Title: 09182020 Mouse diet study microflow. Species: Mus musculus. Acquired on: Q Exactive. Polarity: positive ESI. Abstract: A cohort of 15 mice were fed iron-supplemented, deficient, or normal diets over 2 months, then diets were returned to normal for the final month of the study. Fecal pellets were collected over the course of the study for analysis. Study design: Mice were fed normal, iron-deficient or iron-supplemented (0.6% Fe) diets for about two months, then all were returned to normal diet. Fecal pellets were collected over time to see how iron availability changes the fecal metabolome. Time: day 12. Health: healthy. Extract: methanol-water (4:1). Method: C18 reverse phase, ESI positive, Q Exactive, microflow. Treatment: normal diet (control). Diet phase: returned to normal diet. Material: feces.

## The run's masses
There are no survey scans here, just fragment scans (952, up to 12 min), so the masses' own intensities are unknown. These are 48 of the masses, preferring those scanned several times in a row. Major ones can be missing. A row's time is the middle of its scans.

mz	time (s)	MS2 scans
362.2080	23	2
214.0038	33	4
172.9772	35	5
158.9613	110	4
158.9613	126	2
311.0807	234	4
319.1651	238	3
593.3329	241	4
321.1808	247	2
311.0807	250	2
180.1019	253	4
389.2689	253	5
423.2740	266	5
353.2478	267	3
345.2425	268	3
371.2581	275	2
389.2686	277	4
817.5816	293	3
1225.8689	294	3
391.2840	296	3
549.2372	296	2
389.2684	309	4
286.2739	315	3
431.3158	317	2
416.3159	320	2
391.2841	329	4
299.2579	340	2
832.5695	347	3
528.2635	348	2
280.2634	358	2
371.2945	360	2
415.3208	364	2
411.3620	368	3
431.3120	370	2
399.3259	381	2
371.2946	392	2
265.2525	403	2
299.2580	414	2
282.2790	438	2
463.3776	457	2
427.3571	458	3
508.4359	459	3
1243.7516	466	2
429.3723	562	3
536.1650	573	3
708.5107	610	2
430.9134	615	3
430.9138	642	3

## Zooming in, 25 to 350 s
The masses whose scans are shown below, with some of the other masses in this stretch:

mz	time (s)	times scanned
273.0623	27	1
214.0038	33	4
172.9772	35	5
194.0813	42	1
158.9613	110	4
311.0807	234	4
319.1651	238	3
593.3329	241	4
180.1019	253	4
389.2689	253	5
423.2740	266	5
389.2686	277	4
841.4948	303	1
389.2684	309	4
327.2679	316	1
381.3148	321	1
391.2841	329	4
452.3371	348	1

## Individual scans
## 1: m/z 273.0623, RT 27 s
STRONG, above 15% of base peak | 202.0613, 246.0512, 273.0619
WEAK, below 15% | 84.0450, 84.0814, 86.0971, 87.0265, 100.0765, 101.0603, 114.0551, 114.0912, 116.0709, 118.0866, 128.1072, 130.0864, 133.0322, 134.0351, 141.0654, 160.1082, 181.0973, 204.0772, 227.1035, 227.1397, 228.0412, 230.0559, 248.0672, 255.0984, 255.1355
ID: Mass differences fit HCN to 246.0512, HNCO to 230.0559, CH3NO to 228.0412. By mass alone: 130.0864 C6H12NO2+, 118.0866 C5H12NO2+, 116.0709 C5H10NO2+, 101.0603 C5H9O2+, 84.0814 C5H10N+. Tentative formulas, best first: C12H9N4O4+ 0.22.

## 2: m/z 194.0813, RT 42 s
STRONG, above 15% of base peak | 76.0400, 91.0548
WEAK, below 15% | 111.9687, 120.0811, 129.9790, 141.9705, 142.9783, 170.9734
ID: [M+H]+ of C10H11NO3, probably Phenylacetylglycine, O=C(O)CNC(=O)Cc1ccccc1.
Fragment ions: 91.0548 C7H7+ benzyl/tropylium | 76.0400 C2H6NO2+
Chance of each structure for C10H11NO3 [M+H]+: Phenylacetylglycine, O=C(O)CNC(=O)Cc1ccccc1 (90%) | none of these (10%)

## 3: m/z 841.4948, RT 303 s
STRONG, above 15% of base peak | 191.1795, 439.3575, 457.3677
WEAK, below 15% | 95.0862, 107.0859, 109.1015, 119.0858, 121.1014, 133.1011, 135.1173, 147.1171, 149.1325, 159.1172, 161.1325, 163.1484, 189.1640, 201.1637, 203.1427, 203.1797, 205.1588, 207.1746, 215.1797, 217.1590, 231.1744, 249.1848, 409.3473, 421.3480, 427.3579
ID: C44H73O15+; most likely C44H72O15 as [M+H]+. No structure assigned.
Fragment ions: 457.3677 C30H49O3+ | 439.3575 C30H47O2+ | 427.3579 C29H47O2+ | 421.3480 C30H45O+ | 409.3473 C29H45O+ | 249.1848 C16H25O2+ | 231.1744 C16H23O+ | 217.1590 C15H21O+ | 215.1797 C16H23+ | 207.1746 C14H23O+ | 205.1588 C14H21O+ | 203.1797 C15H23+ | 203.1427 C14H19O+ | 201.1637 C15H21+ | 191.1795 C14H23+ | 189.1640 C14H21+ | 163.1484 C12H19+ | 161.1325 C12H17+ | 159.1172 C12H15+ | 149.1325 C11H17+ | 147.1171 C11H15+ | 135.1173 C10H15+ | 133.1011 C10H13+ | 121.1014 C9H13+ | 119.0858 C9H11+ | 109.1015 C8H13+ | 107.0859 C8H11+ | 95.0862 C7H11+
Chance of each structure for C44H72O15 [M+H]+: CC1(C)CC(O)C2(COC3OC(CCO)C(O)C(O)C3O)C(O)CC3(C)C(=CCC4C5(C)CCC(OC6OC(CC(=O)O)C(O)C(O)C6O)C(C)(C)C5CCC43C)C2C1 (15%) | none of these (85%)

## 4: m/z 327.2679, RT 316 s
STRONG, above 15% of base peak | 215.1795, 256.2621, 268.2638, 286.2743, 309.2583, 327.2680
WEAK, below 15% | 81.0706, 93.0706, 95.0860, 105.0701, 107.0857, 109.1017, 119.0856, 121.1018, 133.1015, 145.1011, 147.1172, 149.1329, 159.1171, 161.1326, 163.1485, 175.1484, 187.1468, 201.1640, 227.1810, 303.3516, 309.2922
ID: Ion formula probably C23H35O+.
Fragment ions: 327.2680 precursor | 309.2583 C23H33+ (loss of H2O) | 215.1795 C16H23+ | 201.1640 C15H21+ | 175.1484 C13H19+ | 163.1485 C12H19+ | 161.1326 C12H17+ | 159.1171 C12H15+ | 149.1329 C11H17+ | 147.1172 C11H15+ | 145.1011 C11H13+ | 133.1015 C10H13+ | 121.1018 C9H13+ | 119.0856 C9H11+ | 109.1017 C8H13+ | 107.0857 C8H11+ | 105.0701 C8H9+ | 95.0860 C7H11+ | 93.0706 C7H9+ | 81.0706 C6H9+
Chance of each structure for C23H38O3 [M+H-2H2O]+: CC(CC=O)C1CCC2C3CCC4CC(O)CCC4(C)C3CC(O)C12C (in silico) (15%) | none of these (85%)

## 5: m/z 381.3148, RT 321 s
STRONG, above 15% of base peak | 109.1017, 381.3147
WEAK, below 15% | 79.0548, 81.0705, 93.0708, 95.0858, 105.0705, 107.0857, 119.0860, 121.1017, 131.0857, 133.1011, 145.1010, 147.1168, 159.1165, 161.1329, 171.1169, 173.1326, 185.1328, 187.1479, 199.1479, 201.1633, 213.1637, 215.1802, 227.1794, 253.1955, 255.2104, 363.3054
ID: Ion formula probably C27H41O+. Class: Steroids and steroid derivatives. Possibly formed in the source.
Fragment ions: 381.3147 precursor | 363.3054 C27H39+ (loss of H2O) | 255.2104 C19H27+ | 253.1955 C19H25+ | 227.1794 C17H23+ | 215.1802 C16H23+ | 213.1637 C16H21+ | 201.1633 C15H21+ | 199.1479 C15H19+ | 187.1479 C14H19+ | 185.1328 C14H17+ | 173.1326 C13H17+ | 171.1169 C13H15+ | 161.1329 C12H17+ | 159.1165 C12H15+ | 147.1168 C11H15+ | 145.1010 C11H13+ | 133.1011 C10H13+ | 131.0857 C10H11+ | 121.1017 C9H13+ | 119.0860 C9H11+ | 109.1017 C8H13+ | 107.0857 C8H11+ | 105.0705 C8H9+ | 95.0858 C7H11+ | 93.0708 C7H9+ | 81.0705 C6H9+ | 79.0548 C6H7+

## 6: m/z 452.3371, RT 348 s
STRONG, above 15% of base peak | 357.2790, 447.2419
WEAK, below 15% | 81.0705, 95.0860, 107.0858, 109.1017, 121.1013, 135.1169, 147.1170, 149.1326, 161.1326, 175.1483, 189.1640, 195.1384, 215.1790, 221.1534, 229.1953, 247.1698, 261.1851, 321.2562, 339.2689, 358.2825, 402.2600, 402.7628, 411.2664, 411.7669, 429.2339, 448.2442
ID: C26H46NO5+; most likely C26H42O5 as [M+NH4]+. No structure assigned.
Fragment ions: 357.2790 C24H37O2+ | 339.2689 C24H35O+ | 247.1698 C16H23O2+ | 221.1534 C14H21O2+ | 215.1790 C16H23+ | 195.1384 C12H19O2+ | 161.1326 C12H17+ | 135.1169 C10H15+ | 107.0858 C8H11+ | 95.0860 C7H11+ | 81.0705 C6H9+
Chance of each structure for C26H42O5 [M+NH4]+: CC(=O)OC1CCC2(C)C(CCC3C2CC(O)C2(C)C(C(C)CCC(=O)O)CCC32)C1 (25%) | CC(=O)OC1CCC2(C)C(C1)CC(O)C1C2CCC2(C)C(C(C)CCC(=O)O)CCC12 (13%) | CC(=O)OC1CC2CC(O)CCC2(C)C2CCC3(C)C(C(C)CCC(=O)O)CCC3C12 (13%) | CC(=O)OC1CC2C(CCC3CC(O)CCC32C)C2CCC(C(C)CCC(=O)O)C12C (7%) | none of these (42%)

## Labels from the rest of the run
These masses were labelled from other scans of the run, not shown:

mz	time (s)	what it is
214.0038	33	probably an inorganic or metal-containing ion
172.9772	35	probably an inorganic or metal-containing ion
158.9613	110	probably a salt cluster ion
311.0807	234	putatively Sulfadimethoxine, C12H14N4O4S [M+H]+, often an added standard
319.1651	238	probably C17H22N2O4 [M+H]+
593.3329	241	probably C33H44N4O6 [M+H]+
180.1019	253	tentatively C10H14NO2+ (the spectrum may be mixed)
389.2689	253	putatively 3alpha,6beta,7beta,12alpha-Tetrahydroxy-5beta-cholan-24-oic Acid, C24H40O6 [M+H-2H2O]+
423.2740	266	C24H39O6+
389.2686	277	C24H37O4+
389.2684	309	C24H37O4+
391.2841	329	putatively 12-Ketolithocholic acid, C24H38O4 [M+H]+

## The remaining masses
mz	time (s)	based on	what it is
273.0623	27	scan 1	unlabelled
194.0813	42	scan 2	likely Phenylacetylglycine, C10H11NO3 [M+H]+
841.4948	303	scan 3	probably C44H72O15 [M+H]+
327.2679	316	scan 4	tentatively C23H35O+
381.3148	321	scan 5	tentatively C27H41O+
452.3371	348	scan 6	probably C26H42O5 [M+NH4]+